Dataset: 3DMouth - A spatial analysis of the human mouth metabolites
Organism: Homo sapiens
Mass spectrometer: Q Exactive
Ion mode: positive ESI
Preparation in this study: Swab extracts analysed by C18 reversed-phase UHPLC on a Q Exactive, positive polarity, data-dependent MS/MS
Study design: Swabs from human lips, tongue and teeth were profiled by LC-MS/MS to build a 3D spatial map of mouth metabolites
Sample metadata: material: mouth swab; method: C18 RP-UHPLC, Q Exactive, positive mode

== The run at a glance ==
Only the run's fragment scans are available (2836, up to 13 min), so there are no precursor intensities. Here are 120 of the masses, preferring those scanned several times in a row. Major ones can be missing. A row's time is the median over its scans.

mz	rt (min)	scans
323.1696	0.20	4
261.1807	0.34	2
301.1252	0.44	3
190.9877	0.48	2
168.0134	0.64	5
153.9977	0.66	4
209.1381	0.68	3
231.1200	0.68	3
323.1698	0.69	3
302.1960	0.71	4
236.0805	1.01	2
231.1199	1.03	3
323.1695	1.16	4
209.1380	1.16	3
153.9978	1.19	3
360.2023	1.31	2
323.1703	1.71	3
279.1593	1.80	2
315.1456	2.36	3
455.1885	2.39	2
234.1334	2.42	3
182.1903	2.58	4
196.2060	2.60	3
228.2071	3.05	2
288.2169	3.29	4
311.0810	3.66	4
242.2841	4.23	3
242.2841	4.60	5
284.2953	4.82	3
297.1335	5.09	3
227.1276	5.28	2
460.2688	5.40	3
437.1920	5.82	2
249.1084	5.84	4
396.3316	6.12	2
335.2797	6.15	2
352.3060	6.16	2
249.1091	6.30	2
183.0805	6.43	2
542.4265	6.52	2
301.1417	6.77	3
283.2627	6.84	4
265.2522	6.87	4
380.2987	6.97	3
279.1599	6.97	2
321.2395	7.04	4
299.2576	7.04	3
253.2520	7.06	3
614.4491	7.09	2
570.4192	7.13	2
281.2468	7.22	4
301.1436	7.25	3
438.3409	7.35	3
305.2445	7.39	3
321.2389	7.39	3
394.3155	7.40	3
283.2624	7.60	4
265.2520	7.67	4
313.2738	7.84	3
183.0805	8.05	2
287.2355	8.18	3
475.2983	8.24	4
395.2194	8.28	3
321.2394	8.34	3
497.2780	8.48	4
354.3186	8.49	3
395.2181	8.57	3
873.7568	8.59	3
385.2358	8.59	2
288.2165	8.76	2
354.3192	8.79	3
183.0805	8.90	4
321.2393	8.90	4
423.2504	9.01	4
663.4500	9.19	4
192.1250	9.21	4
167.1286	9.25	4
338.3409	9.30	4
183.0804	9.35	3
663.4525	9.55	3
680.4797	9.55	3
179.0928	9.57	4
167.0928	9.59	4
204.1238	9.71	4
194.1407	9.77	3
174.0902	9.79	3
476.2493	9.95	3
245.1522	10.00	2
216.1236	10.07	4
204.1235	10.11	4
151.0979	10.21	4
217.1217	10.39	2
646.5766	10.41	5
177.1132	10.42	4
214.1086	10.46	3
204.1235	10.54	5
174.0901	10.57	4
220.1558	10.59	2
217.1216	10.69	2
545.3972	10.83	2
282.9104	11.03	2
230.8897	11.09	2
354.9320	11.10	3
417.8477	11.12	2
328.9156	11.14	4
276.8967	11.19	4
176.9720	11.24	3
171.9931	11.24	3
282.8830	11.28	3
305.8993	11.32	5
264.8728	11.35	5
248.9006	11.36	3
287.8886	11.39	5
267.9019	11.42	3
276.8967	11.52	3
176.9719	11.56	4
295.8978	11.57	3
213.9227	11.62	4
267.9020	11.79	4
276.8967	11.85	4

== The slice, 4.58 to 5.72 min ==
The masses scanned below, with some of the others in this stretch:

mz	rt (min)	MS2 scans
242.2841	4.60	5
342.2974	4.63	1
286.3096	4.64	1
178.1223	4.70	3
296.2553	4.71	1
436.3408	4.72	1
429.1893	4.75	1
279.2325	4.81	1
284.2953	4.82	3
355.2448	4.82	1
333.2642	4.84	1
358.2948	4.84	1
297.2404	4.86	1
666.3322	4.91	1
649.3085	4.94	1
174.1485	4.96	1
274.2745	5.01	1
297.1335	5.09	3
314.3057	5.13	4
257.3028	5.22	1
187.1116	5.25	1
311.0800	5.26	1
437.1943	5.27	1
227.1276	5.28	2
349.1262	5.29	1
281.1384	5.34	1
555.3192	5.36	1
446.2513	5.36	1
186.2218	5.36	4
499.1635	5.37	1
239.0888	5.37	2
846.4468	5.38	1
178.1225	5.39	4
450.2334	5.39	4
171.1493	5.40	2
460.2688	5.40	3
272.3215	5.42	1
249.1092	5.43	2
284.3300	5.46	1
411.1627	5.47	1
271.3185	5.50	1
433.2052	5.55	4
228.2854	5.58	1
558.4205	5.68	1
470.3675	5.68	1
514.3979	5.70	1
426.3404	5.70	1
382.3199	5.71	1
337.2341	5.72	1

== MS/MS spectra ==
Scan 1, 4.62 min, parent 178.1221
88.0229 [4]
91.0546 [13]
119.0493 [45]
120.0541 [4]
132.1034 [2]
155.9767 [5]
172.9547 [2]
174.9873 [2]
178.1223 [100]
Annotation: The ion is C11H16NO+. A better scan would help confirm this. Confidence 0.98.
Peak assignments: 178.1223 precursor | 119.0493 C8H7O+ loss of C3H9N | 91.0546 C7H7+ loss of C4H9NO

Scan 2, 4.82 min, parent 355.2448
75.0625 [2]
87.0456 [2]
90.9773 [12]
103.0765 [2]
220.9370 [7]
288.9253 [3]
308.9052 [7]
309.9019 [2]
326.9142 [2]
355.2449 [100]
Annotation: The ion is C18H36NaO5+. Another ion of the same compound would help confirm this.

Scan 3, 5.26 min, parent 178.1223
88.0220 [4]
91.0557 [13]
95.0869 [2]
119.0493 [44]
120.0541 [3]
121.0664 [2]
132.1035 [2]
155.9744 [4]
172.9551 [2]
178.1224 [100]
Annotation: The ion is C11H16NO+. A better scan would help confirm this. Confidence 0.96.
Peak assignments: 178.1224 precursor | 121.0664 C8H9O+ loss of C3H7N | 119.0493 C8H7O+ loss of C3H9N | 95.0869 C7H11+ loss of C4H5NO | 91.0557 C7H7+ loss of C4H9NO

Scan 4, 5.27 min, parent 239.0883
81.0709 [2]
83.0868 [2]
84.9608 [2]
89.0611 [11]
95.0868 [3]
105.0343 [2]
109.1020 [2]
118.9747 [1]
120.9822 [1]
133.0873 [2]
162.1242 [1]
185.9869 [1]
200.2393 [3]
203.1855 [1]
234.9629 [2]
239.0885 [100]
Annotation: Tentatively Lactone G (AA-DEG), O=C1CCCCC(=O)OCCOCCO1 (C10H16O5, [M+Na]+). Another ion of the same compound would help confirm this. Confidence 0.58.
Peak assignments: 239.0885 precursor | 133.0873 C6H13O3+ loss of C4H3NaO2 | 109.1020 C8H13+ loss of C2H3NaO5 | 105.0343 C7H5O+ | 95.0868 C7H11+ loss of C3H5NaO5 | 89.0611 C4H9O2+ loss of C6H7NaO3 | 83.0868 C6H11+ loss of C4H5NaO5 | 81.0709 C6H9+ loss of C4H7NaO5

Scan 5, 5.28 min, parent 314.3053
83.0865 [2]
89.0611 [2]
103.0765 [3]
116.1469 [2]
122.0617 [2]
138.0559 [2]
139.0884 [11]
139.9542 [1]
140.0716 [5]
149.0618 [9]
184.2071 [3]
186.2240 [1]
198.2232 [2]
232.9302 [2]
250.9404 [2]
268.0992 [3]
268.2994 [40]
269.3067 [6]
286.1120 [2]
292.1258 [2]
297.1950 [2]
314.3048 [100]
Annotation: C19H40NO2+; most likely C19H39NO2 as [M+H]+. No structure assigned. Confidence 0.81. Likely class: Carboxylic acids and derivatives. A better scan would help confirm this.
Peak assignments: 314.3048 precursor | 268.2994 C18H38N+ loss of CH2O2 | 198.2232 C13H28N+ loss of C6H12O2 | 184.2071 C12H26N+ loss of C7H14O2 | 103.0765 C5H11O2+ | 83.0865 C6H11+
Ranked candidates for C19H39NO2 [M+H]+: CCCCCCCCCCCC(NCCCCCC)C(=O)O (in silico): 0.11 | not listed: 0.89

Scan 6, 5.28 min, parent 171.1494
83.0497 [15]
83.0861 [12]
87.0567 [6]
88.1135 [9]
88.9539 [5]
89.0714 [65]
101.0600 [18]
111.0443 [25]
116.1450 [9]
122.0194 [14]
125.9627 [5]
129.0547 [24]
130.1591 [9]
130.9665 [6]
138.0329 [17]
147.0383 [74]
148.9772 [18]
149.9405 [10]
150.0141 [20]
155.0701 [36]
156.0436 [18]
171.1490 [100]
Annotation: C9H19N2O+; most likely C9H18N2O as [M+H]+. No structure assigned. Much of the strong signal is not assigned to this ion.

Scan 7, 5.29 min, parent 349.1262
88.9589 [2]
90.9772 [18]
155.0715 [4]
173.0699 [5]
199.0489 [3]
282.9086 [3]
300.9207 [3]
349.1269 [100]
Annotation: Ion formula probably C16H22NaO7+. Another ion of the same compound would help confirm this.

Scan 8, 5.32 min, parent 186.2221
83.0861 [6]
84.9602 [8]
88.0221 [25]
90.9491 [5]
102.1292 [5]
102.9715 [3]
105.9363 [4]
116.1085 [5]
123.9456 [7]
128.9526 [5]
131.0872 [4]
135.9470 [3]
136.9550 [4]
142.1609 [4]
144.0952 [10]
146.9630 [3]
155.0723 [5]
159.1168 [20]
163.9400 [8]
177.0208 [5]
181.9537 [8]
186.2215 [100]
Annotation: Ion formula probably C12H28N+. May be an in-source fragment.

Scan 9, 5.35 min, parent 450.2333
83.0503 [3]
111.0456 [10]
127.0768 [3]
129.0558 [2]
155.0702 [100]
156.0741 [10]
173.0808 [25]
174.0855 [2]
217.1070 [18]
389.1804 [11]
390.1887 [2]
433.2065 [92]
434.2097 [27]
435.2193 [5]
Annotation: [M+NH4]+ of C20H32O10, probably 1,4,7,14,17,20-hexaoxacyclohexacosane-8,13,21,26-tetrone, O=C1CCCCC(=O)OCCOCCOC(=O)CCCCC(=O)OCCOCCO1. Confidence 0.74. Likely class: Carboxylic acids and derivatives.
Peak assignments: 433.2065 C20H33O10+ loss of NH3 | 389.1804 C18H29O9+ loss of C2H7NO | 217.1070 C10H17O5+ | 173.0808 C8H13O4+ | 155.0702 C8H11O3+ | 111.0456 C6H7O2+
Ranked candidates for C20H32O10 [M+NH4]+: 1,4,7,14,17,20-hexaoxacyclohexacosane-8,13,21,26-tetrone, O=C1CCCCC(=O)OCCOCCOC(=O)CCCCC(=O)OCCOCCO1: 0.74 | not listed: 0.26

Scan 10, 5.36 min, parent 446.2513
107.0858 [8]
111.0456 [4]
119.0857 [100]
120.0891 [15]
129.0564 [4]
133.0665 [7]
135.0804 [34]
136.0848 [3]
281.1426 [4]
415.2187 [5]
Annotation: C25H36NO6+; most likely C25H32O6 as [M+NH4]+. No structure assigned. Confidence 0.89.
Peak assignments: 135.0804 C9H11O+ | 133.0665 C9H9O+ | 119.0857 C9H11+ | 111.0456 C6H7O2+ | 107.0858 C8H11+
Ranked candidates for C25H32O6 [M+NH4]+: Cc1ccc(C2OC(C(O)CO)C3OC(c4ccc(C)c(C)c4)OC(C)C3O2)cc1C: 0.13 | Cc1ccc(C2OC3COC(c4ccc(C(C)C)cc4)OC3C(C(O)CO)O2)cc1C: 0.09 | Cc1ccc(C2OCC3OC(c4ccc(C(C)C)cc4)OC(C(O)CO)C3O2)cc1C: 0.05 | not listed: 0.73

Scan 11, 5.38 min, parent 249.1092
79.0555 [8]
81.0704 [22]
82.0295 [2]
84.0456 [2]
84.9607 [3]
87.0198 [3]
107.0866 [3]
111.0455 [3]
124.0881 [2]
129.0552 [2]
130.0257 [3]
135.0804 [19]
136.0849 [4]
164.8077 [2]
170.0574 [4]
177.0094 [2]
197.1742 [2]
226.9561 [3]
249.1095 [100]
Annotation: Ion formula probably C12H18NaO4+. A better scan would help confirm this. Confidence 0.79.
Peak assignments: 249.1095 precursor | 129.0552 C6H9O3+ loss of C6H9NaO | 111.0455 C6H7O2+ loss of C6H11NaO2 | 107.0866 C8H11+ loss of C4H7NaO4 | 81.0704 C6H9+ loss of C6H9NaO4 | 79.0555 C6H7+ loss of C6H11NaO4

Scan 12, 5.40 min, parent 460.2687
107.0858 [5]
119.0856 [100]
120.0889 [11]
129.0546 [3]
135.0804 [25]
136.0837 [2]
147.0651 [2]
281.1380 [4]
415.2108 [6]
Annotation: Ion formula probably C26H38NO6+. A better scan would help confirm this. Confidence 0.74.
Peak assignments: 415.2108 C24H31O6+ loss of C2H7N | 135.0804 C9H11O+ | 119.0856 C9H11+ | 107.0858 C8H11+

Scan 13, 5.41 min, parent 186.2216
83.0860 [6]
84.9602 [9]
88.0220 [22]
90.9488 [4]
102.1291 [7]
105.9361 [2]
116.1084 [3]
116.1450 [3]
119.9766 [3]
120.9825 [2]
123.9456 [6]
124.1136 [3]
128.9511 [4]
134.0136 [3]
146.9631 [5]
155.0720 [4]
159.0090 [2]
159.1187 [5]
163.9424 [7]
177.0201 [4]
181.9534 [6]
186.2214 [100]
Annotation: The ion is C12H28N+. May be an in-source fragment.

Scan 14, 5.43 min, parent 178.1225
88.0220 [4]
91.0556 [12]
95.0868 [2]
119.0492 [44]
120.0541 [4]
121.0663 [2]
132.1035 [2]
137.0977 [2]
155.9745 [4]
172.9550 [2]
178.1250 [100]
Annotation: The ion is C11H16NO+. A better scan would help confirm this. Confidence 0.97.
Peak assignments: 178.1250 precursor | 137.0977 C9H13O+ loss of C2H3N | 119.0492 C8H7O+ loss of C3H9N | 91.0556 C7H7+ loss of C4H9NO

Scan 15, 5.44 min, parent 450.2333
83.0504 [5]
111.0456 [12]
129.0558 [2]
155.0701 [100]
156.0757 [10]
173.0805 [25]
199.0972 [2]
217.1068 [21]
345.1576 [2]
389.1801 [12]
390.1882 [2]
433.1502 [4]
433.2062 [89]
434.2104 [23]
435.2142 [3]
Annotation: [M+NH4]+ of C20H32O10, probably 1,4,7,14,17,20-hexaoxacyclohexacosane-8,13,21,26-tetrone, O=C1CCCCC(=O)OCCOCCOC(=O)CCCCC(=O)OCCOCCO1. Confidence 0.74. Likely class: Carboxylic acids and derivatives.
Peak assignments: 433.2062 C20H33O10+ loss of NH3 | 389.1801 C18H29O9+ loss of C2H7NO | 217.1068 C10H17O5+ | 173.0805 C8H13O4+ | 155.0701 C8H11O3+ | 111.0456 C6H7O2+ | 83.0504 C5H7O+
Ranked candidates for C20H32O10 [M+NH4]+: 1,4,7,14,17,20-hexaoxacyclohexacosane-8,13,21,26-tetrone, O=C1CCCCC(=O)OCCOCCOC(=O)CCCCC(=O)OCCOCCO1: 0.74 | not listed: 0.26

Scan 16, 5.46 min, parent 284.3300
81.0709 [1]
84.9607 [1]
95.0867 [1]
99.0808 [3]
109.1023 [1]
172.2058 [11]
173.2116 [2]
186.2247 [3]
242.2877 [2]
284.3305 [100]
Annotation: Ion formula probably C19H42N+. A better scan would help confirm this. Confidence 0.84.
Peak assignments: 284.3305 precursor | 242.2877 C16H36N+ loss of C3H6 | 172.2058 C11H26N+ loss of C8H16

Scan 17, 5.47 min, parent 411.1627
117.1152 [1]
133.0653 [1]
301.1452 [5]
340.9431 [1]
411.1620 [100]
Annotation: Tentatively 1,4,7,14,17-pentaoxacyclotricosane-8,13,18,23-tetrone, O=C1CCCCC(=O)OCCOC(=O)CCCCC(=O)OCCOCCO1 (C18H28O9, [M+Na]+). Confidence 0.55. Likely class: Carboxylic acids and derivatives. Another ion of the same compound would help confirm this.
Peak assignments: 411.1620 precursor | 301.1452 C16H22NaO4+ loss of C2H6O5 | 133.0653 C9H9O+

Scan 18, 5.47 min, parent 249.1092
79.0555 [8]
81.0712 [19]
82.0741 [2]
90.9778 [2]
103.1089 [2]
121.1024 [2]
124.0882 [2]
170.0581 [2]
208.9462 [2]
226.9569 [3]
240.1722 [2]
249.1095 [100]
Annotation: Ion formula probably C12H18NaO4+. Confidence 0.87.
Peak assignments: 249.1095 precursor | 121.1024 C9H13+ loss of C3H5NaO4 | 90.9778 C3NaO2+ loss of C9H18O2 | 81.0712 C6H9+ loss of C6H9NaO4 | 79.0555 C6H7+ loss of C6H11NaO4
Ranked candidates for C12H18O4 [M+Na]+: diethyl 2-methylidenecyclopentane-1,1-dicarboxylate, C=C1CCCC1(C(=O)OCC)C(=O)OCC: 0.14 | 2-cyclohex-2-en-1-yl-3-ethoxy-2-methyl-3-oxopropanoic acid, CCOC(=O)C(C)(C(=O)O)C1C=CCCC1: 0.03 | not listed: 0.83

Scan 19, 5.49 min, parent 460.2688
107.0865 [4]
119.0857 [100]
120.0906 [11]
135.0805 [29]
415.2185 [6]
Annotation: Ion formula probably C26H38NO6+. A better scan would help confirm this. Confidence 0.75.
Peak assignments: 135.0805 C9H11O+ | 119.0857 C9H11+ | 107.0865 C8H11+

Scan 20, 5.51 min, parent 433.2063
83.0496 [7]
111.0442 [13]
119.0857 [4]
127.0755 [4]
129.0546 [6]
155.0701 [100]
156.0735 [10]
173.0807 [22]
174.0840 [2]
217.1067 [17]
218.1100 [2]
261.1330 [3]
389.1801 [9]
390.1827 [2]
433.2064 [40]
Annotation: Tentatively 1,4,7,14,17,20-hexaoxacyclohexacosane-8,13,21,26-tetrone, O=C1CCCCC(=O)OCCOCCOC(=O)CCCCC(=O)OCCOCCO1 (C20H32O10, [M+H]+). Confidence 0.67. Likely class: Carboxylic acids and derivatives.
Peak assignments: 433.2064 precursor | 389.1801 C18H29O9+ loss of C2H4O | 217.1067 C10H17O5+ | 173.0807 C8H13O4+ | 155.0701 C8H11O3+ | 129.0546 C6H9O3+ | 127.0755 C7H11O2+ | 119.0857 C9H11+ | 111.0442 C6H7O2+ | 83.0496 C5H7O+
Ranked candidates for C20H32O10 [M+H]+: 1,4,7,14,17,20-hexaoxacyclohexacosane-8,13,21,26-tetrone, O=C1CCCCC(=O)OCCOCCOC(=O)CCCCC(=O)OCCOCCO1: 0.67 | not listed: 0.33

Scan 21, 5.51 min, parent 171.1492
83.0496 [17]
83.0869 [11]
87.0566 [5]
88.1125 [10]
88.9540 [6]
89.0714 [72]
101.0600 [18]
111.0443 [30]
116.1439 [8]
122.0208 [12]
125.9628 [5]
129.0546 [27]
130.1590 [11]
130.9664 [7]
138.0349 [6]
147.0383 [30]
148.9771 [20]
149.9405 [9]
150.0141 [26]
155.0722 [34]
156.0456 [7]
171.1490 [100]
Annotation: C9H19N2O+; most likely C9H18N2O as [M+H]+. No structure assigned.

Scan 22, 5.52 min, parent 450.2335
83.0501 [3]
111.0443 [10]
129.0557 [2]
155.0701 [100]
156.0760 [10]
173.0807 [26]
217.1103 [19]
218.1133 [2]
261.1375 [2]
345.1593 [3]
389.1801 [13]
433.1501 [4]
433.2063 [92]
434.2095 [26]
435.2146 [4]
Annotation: [M+NH4]+ of C20H32O10, probably 1,4,7,14,17,20-hexaoxacyclohexacosane-8,13,21,26-tetrone, O=C1CCCCC(=O)OCCOCCOC(=O)CCCCC(=O)OCCOCCO1. Confidence 0.74. Likely class: Carboxylic acids and derivatives.
Peak assignments: 433.2063 C20H33O10+ loss of NH3 | 389.1801 C18H29O9+ loss of C2H7NO | 173.0807 C8H13O4+ | 155.0701 C8H11O3+ | 111.0443 C6H7O2+
Ranked candidates for C20H32O10 [M+NH4]+: 1,4,7,14,17,20-hexaoxacyclohexacosane-8,13,21,26-tetrone, O=C1CCCCC(=O)OCCOCCOC(=O)CCCCC(=O)OCCOCCO1: 0.74 | not listed: 0.26

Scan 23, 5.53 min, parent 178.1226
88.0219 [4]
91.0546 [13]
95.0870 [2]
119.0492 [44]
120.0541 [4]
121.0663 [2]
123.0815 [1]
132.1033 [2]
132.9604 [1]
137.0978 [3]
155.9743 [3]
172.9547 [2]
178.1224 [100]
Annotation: The ion is C11H16NO+. A better scan would help confirm this. Confidence 0.98.
Peak assignments: 178.1224 precursor | 137.0978 C9H13O+ loss of C2H3N | 121.0663 C8H9O+ loss of C3H7N | 119.0492 C8H7O+ loss of C3H9N | 91.0546 C7H7+ loss of C4H9NO

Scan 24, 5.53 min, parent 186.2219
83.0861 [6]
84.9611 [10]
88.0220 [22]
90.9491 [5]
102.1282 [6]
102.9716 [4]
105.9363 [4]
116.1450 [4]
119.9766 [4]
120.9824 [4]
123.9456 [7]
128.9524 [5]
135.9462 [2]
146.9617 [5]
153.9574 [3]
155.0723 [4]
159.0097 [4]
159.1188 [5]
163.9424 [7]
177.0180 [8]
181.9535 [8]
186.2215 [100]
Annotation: Ion formula probably C12H28N+. May be an in-source fragment.

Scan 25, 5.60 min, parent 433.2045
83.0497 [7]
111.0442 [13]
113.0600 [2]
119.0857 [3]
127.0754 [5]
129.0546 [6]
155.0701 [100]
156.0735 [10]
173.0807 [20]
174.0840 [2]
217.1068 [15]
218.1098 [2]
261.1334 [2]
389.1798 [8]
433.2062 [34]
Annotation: Tentatively 1,4,7,14,17,20-hexaoxacyclohexacosane-8,13,21,26-tetrone, O=C1CCCCC(=O)OCCOCCOC(=O)CCCCC(=O)OCCOCCO1 (C20H32O10, [M+H]+). Confidence 0.67. Likely class: Carboxylic acids and derivatives.
Peak assignments: 433.2062 precursor | 389.1798 C18H29O9+ loss of C2H4O | 217.1068 C10H17O5+ | 173.0807 C8H13O4+ | 155.0701 C8H11O3+ | 129.0546 C6H9O3+ | 127.0754 C7H11O2+ | 111.0442 C6H7O2+ | 83.0497 C5H7O+
Ranked candidates for C20H32O10 [M+H]+: 1,4,7,14,17,20-hexaoxacyclohexacosane-8,13,21,26-tetrone, O=C1CCCCC(=O)OCCOCCOC(=O)CCCCC(=O)OCCOCCO1: 0.67 | not listed: 0.33

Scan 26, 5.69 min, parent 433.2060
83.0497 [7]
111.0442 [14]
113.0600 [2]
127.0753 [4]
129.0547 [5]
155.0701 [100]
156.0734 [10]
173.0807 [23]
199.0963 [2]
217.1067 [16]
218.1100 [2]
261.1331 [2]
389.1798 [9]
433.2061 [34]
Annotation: Tentatively 1,4,7,14,17,20-hexaoxacyclohexacosane-8,13,21,26-tetrone, O=C1CCCCC(=O)OCCOCCOC(=O)CCCCC(=O)OCCOCCO1 (C20H32O10, [M+H]+). Confidence 0.67. Likely class: Carboxylic acids and derivatives.
Peak assignments: 433.2061 precursor | 389.1798 C18H29O9+ loss of C2H4O | 217.1067 C10H17O5+ | 173.0807 C8H13O4+ | 155.0701 C8H11O3+ | 129.0547 C6H9O3+ | 127.0753 C7H11O2+ | 111.0442 C6H7O2+ | 83.0497 C5H7O+
Ranked candidates for C20H32O10 [M+H]+: 1,4,7,14,17,20-hexaoxacyclohexacosane-8,13,21,26-tetrone, O=C1CCCCC(=O)OCCOCCOC(=O)CCCCC(=O)OCCOCCO1: 0.67 | not listed: 0.33

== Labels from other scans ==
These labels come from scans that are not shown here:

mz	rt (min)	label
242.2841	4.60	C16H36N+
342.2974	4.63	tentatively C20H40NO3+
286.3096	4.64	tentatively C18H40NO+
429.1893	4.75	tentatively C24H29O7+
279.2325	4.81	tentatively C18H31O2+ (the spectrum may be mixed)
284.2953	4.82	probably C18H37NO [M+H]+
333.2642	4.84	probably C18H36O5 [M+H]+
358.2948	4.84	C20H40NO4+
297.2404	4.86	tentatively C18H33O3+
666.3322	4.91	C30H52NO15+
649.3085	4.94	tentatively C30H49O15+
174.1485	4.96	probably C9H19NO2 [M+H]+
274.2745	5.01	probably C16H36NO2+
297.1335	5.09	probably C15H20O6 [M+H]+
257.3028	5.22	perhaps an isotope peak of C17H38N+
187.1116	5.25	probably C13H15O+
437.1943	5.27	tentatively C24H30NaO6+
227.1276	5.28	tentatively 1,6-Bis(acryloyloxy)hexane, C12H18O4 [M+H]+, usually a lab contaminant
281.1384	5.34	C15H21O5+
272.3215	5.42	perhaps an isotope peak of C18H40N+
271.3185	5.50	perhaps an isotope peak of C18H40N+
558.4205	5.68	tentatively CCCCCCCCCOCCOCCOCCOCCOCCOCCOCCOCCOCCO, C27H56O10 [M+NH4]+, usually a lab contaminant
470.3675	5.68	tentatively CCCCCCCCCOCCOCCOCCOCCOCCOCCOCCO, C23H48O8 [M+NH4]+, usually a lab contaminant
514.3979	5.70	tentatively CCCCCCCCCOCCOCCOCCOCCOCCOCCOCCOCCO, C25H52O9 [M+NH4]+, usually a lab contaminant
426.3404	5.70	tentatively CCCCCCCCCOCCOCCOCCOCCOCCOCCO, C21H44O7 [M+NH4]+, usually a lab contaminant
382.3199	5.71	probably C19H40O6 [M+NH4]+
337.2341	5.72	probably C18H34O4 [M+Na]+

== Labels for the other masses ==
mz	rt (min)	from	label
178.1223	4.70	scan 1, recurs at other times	probably C11H16NO+ (perhaps background, or a peak's tail)
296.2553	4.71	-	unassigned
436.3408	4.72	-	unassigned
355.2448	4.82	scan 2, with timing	probably [M+Na]+ of the molecule that gives 333.2642 (C18H36O5)
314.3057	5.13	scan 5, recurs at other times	probably C19H39NO2 [M+H]+ (perhaps background, or a peak's tail)
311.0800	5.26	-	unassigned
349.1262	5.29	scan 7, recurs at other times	tentatively C16H22NaO7+ (perhaps background, or a peak's tail)
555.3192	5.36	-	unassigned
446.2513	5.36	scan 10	probably C25H32O6 [M+NH4]+
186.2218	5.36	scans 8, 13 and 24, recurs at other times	tentatively C12H28N+ (perhaps background, or a peak's tail)
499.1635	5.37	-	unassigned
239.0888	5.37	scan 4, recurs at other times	tentatively Lactone G (AA-DEG), C10H16O5 [M+Na]+, usually a lab contaminant (perhaps background, or a peak's tail)
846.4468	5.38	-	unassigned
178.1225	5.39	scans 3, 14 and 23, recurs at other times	probably C11H16NO+ (perhaps background, or a peak's tail)
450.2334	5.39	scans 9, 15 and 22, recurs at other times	likely 1,4,7,14,17,20-hexaoxacyclohexacosane-8,13,21,26-tetrone, C20H32O10 [M+NH4]+, usually a lab contaminant (perhaps background, or a peak's tail)
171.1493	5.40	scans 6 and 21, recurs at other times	probably C9H18N2O [M+H]+ (the spectrum may be mixed) (perhaps background, or a peak's tail)
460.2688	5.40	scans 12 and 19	tentatively C26H38NO6+
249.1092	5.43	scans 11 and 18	tentatively C12H18NaO4+
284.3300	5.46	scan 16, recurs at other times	tentatively C19H42N+ (perhaps background, or a peak's tail)
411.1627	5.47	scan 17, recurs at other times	tentatively 1,4,7,14,17-pentaoxacyclotricosane-8,13,18,23-tetrone, C18H28O9 [M+Na]+, usually a lab contaminant (perhaps background, or a peak's tail)
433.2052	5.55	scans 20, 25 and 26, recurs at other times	tentatively 1,4,7,14,17,20-hexaoxacyclohexacosane-8,13,21,26-tetrone, C20H32O10 [M+H]+, usually a lab contaminant (perhaps background, or a peak's tail)
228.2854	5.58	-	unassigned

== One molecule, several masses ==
- At 4.84 min, 2 masses probably come from one molecule, C18H36O5: 333.2642 [M+H]+ and 355.2448 [M+Na]+.